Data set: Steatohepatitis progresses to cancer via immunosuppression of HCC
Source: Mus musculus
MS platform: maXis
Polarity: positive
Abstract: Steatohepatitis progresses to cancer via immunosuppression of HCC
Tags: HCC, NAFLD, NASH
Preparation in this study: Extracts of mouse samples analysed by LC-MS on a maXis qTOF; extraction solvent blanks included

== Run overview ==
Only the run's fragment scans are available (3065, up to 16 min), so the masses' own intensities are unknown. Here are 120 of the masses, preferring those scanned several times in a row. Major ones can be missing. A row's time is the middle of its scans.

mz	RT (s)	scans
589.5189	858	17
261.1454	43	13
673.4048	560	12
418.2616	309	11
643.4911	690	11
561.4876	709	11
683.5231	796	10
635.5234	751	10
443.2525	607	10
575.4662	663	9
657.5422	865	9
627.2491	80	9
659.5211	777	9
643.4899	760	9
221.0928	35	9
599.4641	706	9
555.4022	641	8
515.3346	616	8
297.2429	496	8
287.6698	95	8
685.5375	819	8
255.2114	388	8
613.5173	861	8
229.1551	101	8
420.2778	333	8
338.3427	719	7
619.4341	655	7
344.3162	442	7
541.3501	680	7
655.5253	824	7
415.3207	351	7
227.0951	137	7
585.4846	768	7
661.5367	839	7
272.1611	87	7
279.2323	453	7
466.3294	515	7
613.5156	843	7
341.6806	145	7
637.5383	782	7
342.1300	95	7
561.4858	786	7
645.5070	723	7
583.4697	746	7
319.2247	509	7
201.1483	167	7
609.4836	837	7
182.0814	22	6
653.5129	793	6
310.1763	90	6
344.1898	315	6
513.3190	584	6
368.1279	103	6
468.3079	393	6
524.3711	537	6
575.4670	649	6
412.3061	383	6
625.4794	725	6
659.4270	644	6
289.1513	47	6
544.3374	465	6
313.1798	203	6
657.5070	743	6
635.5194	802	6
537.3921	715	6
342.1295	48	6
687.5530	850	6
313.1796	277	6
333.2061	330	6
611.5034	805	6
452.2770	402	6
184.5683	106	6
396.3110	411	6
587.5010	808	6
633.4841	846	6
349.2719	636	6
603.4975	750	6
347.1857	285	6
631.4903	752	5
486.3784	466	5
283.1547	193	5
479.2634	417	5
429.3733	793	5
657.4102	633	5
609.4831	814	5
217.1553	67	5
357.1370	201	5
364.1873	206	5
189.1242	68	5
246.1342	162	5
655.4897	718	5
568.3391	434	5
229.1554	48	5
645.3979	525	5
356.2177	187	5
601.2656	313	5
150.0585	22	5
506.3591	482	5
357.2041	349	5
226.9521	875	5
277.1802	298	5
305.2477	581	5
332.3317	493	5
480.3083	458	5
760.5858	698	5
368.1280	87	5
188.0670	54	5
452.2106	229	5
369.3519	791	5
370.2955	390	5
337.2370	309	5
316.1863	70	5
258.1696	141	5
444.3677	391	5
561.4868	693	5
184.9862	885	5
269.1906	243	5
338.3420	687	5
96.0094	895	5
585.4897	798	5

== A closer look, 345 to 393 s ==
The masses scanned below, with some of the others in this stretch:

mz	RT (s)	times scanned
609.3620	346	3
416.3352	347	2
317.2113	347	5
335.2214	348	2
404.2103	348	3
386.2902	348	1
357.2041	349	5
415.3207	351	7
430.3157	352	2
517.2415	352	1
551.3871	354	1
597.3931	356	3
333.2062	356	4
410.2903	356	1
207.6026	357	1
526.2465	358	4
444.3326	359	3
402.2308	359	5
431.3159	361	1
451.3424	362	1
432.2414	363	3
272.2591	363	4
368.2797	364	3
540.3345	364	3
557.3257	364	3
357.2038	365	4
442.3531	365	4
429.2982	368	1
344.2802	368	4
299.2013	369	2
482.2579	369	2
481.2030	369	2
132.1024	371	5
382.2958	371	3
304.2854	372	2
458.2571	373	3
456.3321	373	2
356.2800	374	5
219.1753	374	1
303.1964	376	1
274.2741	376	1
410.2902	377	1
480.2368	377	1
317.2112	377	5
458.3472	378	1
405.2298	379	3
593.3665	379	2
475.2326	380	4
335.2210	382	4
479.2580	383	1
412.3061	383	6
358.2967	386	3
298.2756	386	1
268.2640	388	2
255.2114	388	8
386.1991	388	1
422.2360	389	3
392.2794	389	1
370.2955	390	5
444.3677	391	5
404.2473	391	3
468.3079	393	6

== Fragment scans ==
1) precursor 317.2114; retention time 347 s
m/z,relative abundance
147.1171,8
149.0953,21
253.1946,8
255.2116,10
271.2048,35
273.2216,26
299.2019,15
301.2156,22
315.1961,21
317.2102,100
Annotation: Ion formula C20H29O3+; adduct and structure open.
Peak assignments:
- m/z 317.2102 precursor
- m/z 299.2019 C20H27O2+ (H2O lost)
- m/z 273.2216 C19H29O+ (CO2 lost)
- m/z 271.2048 C19H27O+ (CH2O2 lost)
- m/z 255.2116 C19H27+ (CH2O3 lost)
- m/z 253.1946 C19H25+ (CH2O2 + H2O lost)
- m/z 149.0953 C10H13O+
- m/z 147.1171 C11H15+

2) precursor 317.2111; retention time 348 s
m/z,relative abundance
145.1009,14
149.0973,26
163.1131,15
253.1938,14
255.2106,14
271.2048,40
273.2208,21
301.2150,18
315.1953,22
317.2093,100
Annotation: Ion formula C20H29O3+; adduct and structure open.
Peak assignments:
- m/z 317.2093 precursor
- m/z 273.2208 C19H29O+ (CO2 lost)
- m/z 271.2048 C19H27O+ (CH2O2 lost)
- m/z 255.2106 C19H27+ (CH2O3 lost)
- m/z 253.1938 C19H25+ (CH2O2 + H2O lost)
- m/z 145.1009 C11H13+

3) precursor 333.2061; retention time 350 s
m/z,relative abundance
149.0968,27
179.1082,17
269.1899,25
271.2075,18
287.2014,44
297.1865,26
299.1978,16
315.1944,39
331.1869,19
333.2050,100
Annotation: Ion formula C20H29O4+; adduct and structure open.
Peak assignments:
- m/z 333.2050 precursor
- m/z 315.1944 C20H27O3+ (H2O lost)
- m/z 297.1865 C20H25O2+ (2 H2O lost)
- m/z 287.2014 C19H27O2+ (CH2O2 lost)
- m/z 269.1899 C19H25O+ (CH2O2 + H2O lost)
- m/z 149.0968 C10H13O+

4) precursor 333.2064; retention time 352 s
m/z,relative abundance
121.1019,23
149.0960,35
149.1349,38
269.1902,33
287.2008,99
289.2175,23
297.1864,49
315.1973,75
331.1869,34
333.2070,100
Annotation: Ion formula C20H29O4+; adduct and structure open.
Peak assignments:
- m/z 333.2070 precursor
- m/z 315.1973 C20H27O3+ (H2O lost)
- m/z 297.1864 C20H25O2+ (2 H2O lost)
- m/z 289.2175 C19H29O2+ (CO2 lost)
- m/z 287.2008 C19H27O2+ (CH2O2 lost)
- m/z 269.1902 C19H25O+ (CH2O2 + H2O lost)
- m/z 149.0960 C10H13O+
- m/z 121.1019 C9H13+

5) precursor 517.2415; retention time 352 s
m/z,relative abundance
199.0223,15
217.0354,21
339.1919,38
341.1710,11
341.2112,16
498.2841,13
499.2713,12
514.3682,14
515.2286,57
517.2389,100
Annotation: Neutral losses: C6H8O6 to 341.2112.

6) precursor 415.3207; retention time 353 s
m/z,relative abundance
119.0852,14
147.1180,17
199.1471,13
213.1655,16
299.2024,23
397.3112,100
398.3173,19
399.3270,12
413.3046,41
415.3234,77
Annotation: Ion formula C27H43O3+; adduct and structure open. Likely class: Steroids and steroid derivatives.
Peak assignments:
- m/z 415.3234 precursor
- m/z 397.3112 C27H41O2+ (H2O lost)
- m/z 299.2024 C20H27O2+
- m/z 199.1471 C15H19+
- m/z 119.0852 C9H11+

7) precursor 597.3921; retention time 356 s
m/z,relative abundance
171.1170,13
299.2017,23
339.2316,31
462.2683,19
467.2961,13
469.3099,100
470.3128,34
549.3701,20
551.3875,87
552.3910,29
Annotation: Neutral losses: CH2O2 to 551.3875. Fragments with one fitting formula: 171.1170 C13H15+.

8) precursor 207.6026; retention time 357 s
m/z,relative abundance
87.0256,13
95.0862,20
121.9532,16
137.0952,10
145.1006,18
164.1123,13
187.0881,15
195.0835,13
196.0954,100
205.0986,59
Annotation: No annotation.

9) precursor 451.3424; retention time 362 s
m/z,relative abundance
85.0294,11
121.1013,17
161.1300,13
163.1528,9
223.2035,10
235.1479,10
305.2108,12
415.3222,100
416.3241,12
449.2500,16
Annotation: Ion formula C27H47O5+; adduct and structure open.
Peak assignments:
- m/z 415.3222 C27H43O3+ (2 H2O lost)
- m/z 305.2108 C19H29O3+
- m/z 235.1479 C18H19+
- m/z 121.1013 C9H13+
- m/z 85.0294 C4H5O2+

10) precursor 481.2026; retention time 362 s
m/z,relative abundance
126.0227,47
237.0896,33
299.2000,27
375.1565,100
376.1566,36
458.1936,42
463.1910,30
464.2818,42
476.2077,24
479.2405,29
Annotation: Neutral losses: H2O to 463.1910.

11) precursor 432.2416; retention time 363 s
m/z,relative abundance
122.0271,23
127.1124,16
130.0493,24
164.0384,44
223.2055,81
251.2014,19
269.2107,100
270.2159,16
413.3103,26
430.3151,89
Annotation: Likely formula C21H37NO6S ([M+H]+, ion C21H38NO6S+).
Peak assignments:
- m/z 269.2107 C16H29O3+
- m/z 251.2014 C16H27O2+
- m/z 223.2055 C15H27O+
- m/z 164.0384 C5H10NO3S+
- m/z 130.0493 C5H8NO3+
- m/z 127.1124 C8H15O+
- m/z 122.0271 C3H8NO2S+

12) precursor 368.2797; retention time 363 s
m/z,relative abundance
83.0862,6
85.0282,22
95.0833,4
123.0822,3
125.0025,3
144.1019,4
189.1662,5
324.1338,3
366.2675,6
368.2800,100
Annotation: Ion formula C21H38NO4+; adduct and structure open. Likely class: Fatty Acyls.
Peak assignments:
- m/z 368.2800 precursor
- m/z 144.1019 C7H14NO2+
- m/z 85.0282 C4H5O2+
- m/z 83.0862 C6H11+

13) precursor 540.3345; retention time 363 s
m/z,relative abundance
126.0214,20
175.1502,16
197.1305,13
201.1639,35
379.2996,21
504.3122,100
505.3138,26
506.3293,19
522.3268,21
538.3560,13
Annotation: Ion formula C29H50NO6S+; adduct and structure open.
Peak assignments:
- m/z 522.3268 C29H48NO5S+ (H2O lost)
- m/z 504.3122 C29H46NO4S+ (2 H2O lost)
- m/z 379.2996 C27H39O+
- m/z 201.1639 C15H21+
- m/z 126.0214 C2H8NO3S+

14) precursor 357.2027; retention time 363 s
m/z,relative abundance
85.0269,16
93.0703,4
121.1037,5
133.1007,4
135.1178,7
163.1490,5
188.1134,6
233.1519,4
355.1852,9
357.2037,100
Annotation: Ion formula probably C20H30NaO4+. This ion alone may not settle the call.

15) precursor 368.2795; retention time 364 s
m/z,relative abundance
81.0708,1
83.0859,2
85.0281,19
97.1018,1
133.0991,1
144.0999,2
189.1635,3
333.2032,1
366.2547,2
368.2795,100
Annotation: Ion formula C21H38NO4+; adduct and structure open.
Peak assignments:
- m/z 368.2795 precursor
- m/z 189.1635 C14H21+
- m/z 97.1018 C7H13+
- m/z 85.0281 C4H5O2+
- m/z 83.0859 C6H11+
- m/z 81.0708 C6H9+

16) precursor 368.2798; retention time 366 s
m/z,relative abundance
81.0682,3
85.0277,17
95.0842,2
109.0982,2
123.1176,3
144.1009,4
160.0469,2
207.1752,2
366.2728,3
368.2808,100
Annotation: Ion formula C21H38NO4+; adduct and structure open. Likely class: Fatty Acyls.
Peak assignments:
- m/z 368.2808 precursor
- m/z 207.1752 C14H23O+
- m/z 123.1176 C9H15+
- m/z 85.0277 C4H5O2+

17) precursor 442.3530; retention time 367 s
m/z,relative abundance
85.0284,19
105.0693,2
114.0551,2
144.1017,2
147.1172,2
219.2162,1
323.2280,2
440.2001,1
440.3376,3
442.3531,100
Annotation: CAR 18:1;O, C25H47NO5, [M+H]+; acylcarnitine by its class-specific fragments.
Peak assignments:
- m/z 442.3531 precursor
- m/z 147.1172 C11H15+
- m/z 144.1017 C7H14NO2+
- m/z 114.0551 C5H8NO2+
- m/z 105.0693 C8H9+
- m/z 85.0284 C4H5O2+

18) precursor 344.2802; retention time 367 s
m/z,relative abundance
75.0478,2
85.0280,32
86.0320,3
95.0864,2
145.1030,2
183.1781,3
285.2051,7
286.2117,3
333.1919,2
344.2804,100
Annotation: Ion formula C19H38NO4+; adduct and structure open. Likely class: Fatty Acyls.
Peak assignments:
- m/z 344.2804 precursor
- m/z 285.2051 C16H29O4+ (C3H9N lost)
- m/z 95.0864 C7H11+
- m/z 85.0280 C4H5O2+

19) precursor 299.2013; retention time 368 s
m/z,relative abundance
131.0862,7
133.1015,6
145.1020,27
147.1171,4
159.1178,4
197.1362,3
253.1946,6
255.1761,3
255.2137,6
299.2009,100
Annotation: Ion formula C20H27O2+; adduct and structure open.
Peak assignments:
- m/z 299.2009 precursor
- m/z 253.1946 C19H25+ (CH2O2 lost)
- m/z 159.1178 C12H15+
- m/z 147.1171 C11H15+
- m/z 145.1020 C11H13+
- m/z 133.1015 C10H13+
- m/z 131.0862 C10H11+

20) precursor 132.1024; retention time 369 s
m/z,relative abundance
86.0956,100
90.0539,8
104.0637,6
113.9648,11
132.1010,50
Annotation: Likely formula C6H13NO2 ([M+H]+, ion C6H14NO2+).
Peak assignments:
- m/z 132.1010 precursor
- m/z 86.0956 C5H12N+ (CH2O2 lost)
Ranked candidates for C6H13NO2 [M+H]+:
- Leucine, CC(C)CC(N)C(=O)O, p=0.50
- 2-(propylamino)propanoic acid, CCCNC(C)C(=O)O, p=0.04
- 2-(propan-2-ylamino)propanoic acid, CC(C)NC(C)C(=O)O, p=0.04
- something else, p=0.42

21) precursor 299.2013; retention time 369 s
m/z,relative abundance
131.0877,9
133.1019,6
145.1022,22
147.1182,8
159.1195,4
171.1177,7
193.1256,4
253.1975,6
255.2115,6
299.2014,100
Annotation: Ion formula C20H27O2+; adduct and structure open.
Peak assignments:
- m/z 299.2014 precursor
- m/z 255.2115 C19H27+ (CO2 lost)
- m/z 171.1177 C13H15+
- m/z 145.1022 C11H13+
- m/z 133.1019 C10H13+

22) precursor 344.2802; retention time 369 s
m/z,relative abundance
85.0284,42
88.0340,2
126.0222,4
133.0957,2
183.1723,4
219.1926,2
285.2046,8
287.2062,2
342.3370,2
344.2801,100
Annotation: Ion formula C19H38NO4+; adduct and structure open.
Peak assignments:
- m/z 344.2801 precursor
- m/z 285.2046 C16H29O4+ (C3H9N lost)
- m/z 85.0284 C4H5O2+

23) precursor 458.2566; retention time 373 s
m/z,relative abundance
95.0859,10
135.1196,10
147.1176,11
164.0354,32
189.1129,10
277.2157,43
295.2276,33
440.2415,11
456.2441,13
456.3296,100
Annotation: Ion formula probably C23H40NO6S+.

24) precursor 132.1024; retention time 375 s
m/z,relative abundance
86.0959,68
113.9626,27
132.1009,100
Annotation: Likely formula C6H13NO2 ([M+H]+, ion C6H14NO2+).
Peak assignments:
- m/z 132.1009 precursor
- m/z 86.0959 C5H12N+ (CH2O2 lost)
Ranked candidates for C6H13NO2 [M+H]+:
- Leucine, CC(C)CC(N)C(=O)O, p=0.25
- Isoleucine, CCC(C)C(N)C(=O)O, p=0.11
- something else, p=0.64

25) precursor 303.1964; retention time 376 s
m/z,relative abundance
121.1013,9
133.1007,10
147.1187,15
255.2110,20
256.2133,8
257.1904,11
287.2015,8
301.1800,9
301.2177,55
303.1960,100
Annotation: Neutral losses: CH2O2 to 257.1904. Fragments with one fitting formula: 133.1007 C10H13+, 121.1013 C9H13+.

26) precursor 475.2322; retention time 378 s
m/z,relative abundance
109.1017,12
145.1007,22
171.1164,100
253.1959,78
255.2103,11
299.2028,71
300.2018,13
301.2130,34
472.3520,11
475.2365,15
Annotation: Ion formula C26H35O8+; adduct and structure open.
Peak assignments:
- m/z 475.2365 precursor
- m/z 255.2103 C19H27+
- m/z 253.1959 C19H25+
- m/z 171.1164 C13H15+
- m/z 145.1007 C11H13+
- m/z 109.1017 C8H13+

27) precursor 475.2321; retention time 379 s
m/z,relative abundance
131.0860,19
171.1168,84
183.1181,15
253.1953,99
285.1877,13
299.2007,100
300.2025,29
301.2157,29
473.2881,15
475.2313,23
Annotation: Likely formula C26H34O8 ([M+H]+, ion C26H35O8+).
Peak assignments:
- m/z 475.2313 precursor
- m/z 301.2157 C20H29O2+
- m/z 299.2007 C20H27O2+
- m/z 253.1953 C19H25+
- m/z 171.1168 C13H15+
- m/z 131.0860 C10H11+

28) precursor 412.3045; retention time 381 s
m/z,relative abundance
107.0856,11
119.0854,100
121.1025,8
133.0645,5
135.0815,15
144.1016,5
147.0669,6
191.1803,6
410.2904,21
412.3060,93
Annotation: Ion formula C23H42NO5+; adduct and structure open.
Peak assignments:
- m/z 412.3060 precursor
- m/z 191.1803 C14H23+
- m/z 144.1016 C7H14NO2+
- m/z 133.0645 C9H9O+
- m/z 119.0854 C9H11+
- m/z 107.0856 C8H11+

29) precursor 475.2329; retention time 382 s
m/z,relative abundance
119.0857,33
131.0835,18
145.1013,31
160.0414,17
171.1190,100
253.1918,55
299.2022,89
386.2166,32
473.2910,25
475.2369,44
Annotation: Ion formula probably C26H35O8+.

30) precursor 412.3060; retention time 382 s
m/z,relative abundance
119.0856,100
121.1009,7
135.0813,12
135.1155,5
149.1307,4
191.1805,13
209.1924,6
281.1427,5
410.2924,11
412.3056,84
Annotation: Ion formula C23H42NO5+; adduct and structure open.
Peak assignments:
- m/z 412.3056 precursor
- m/z 191.1805 C14H23+
- m/z 135.0813 C9H11O+
- m/z 121.1009 C9H13+
- m/z 119.0856 C9H11+

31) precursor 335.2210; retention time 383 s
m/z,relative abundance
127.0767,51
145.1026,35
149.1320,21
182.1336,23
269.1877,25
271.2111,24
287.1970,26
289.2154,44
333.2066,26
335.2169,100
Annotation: Neutral losses: CH2O2 to 289.2154. Fragments with one fitting formula: 149.1320 C11H17+.

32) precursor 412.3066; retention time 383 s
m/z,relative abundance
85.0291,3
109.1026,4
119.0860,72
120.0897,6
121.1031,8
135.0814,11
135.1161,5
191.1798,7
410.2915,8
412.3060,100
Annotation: Ion formula C23H42NO5+; adduct and structure open.
Peak assignments:
- m/z 412.3060 precursor
- m/z 191.1798 C14H23+
- m/z 135.1161 C10H15+
- m/z 135.0814 C9H11O+
- m/z 119.0860 C9H11+
- m/z 85.0291 C4H5O2+

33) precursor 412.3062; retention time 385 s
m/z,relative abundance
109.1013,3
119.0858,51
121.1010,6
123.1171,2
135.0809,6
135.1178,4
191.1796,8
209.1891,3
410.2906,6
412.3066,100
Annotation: Ion formula C23H42NO5+; adduct and structure open.
Peak assignments:
- m/z 412.3066 precursor
- m/z 209.1891 C14H25O+
- m/z 191.1796 C14H23+
- m/z 135.1178 C10H15+
- m/z 135.0809 C9H11O+
- m/z 123.1171 C9H15+
- m/z 121.1010 C9H13+
- m/z 119.0858 C9H11+
- m/z 109.1013 C8H13+

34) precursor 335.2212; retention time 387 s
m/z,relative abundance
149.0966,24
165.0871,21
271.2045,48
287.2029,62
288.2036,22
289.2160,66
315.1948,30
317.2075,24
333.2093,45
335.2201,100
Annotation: Ion formula C20H31O4+; adduct and structure open.

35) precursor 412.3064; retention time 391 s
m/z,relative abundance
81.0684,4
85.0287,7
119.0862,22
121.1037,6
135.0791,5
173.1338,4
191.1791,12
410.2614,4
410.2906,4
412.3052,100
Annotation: Ion formula probably C23H42NO5+.

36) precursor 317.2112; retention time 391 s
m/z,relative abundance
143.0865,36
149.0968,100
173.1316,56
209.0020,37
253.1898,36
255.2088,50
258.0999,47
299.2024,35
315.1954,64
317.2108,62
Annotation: Likely formula C20H28O3 ([M+H]+, ion C20H29O3+).

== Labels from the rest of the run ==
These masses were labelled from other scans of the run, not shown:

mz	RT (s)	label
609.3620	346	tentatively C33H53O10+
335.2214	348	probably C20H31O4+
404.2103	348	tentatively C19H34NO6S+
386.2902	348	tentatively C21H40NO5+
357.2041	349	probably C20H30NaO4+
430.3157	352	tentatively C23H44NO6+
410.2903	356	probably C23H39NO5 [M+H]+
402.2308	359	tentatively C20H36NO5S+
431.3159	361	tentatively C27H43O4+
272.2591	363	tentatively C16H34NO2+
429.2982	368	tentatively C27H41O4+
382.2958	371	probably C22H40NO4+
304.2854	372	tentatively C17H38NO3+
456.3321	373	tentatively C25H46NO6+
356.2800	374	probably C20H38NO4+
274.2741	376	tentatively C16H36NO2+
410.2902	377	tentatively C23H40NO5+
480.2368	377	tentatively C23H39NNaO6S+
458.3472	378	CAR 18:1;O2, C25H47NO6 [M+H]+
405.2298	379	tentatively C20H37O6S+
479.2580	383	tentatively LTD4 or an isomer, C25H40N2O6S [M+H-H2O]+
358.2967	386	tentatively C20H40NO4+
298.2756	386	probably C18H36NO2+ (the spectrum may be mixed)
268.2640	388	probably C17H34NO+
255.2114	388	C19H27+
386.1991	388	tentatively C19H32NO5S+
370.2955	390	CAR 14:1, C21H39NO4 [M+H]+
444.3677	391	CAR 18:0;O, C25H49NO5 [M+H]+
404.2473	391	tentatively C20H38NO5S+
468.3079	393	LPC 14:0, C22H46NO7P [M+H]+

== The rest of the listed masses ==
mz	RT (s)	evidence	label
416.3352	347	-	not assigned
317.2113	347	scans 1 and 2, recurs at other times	C20H29O3+ (perhaps background, or a peak's tail)
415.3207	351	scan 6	C27H43O3+
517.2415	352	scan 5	not assigned
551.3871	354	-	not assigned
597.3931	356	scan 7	not assigned
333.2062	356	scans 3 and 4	C20H29O4+
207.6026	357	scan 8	not assigned
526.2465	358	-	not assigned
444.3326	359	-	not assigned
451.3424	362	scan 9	C27H47O5+
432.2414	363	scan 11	probably C21H37NO6S [M+H]+
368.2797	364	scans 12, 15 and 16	C21H38NO4+
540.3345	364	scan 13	C29H50NO6S+
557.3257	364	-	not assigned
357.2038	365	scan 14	tentatively C20H30NaO4+
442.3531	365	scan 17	CAR 18:1;O, C25H47NO5 [M+H]+
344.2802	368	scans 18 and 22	C19H38NO4+
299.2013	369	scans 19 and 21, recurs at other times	C20H27O2+ (perhaps background, or a peak's tail)
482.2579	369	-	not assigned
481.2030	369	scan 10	not assigned
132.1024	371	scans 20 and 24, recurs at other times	probably C6H13NO2 [M+H]+ (perhaps background, or a peak's tail)
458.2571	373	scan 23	tentatively C23H40NO6S+
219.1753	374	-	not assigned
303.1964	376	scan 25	not assigned
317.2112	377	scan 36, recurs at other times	probably C20H28O3 [M+H]+ (perhaps background, or a peak's tail)
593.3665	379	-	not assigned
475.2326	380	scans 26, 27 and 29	probably C26H34O8 [M+H]+
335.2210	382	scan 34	probably C20H31O4+
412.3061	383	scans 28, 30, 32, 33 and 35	C23H42NO5+
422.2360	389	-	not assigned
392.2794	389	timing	probably [M+Na]+ of the molecule that gives 370.2955 (CAR 14:1)

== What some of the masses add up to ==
- At 390 s, 2 masses probably come from one molecule, CAR 14:1 (C21H39NO4): 370.2955 [M+H]+ and 392.2794 [M+Na]+.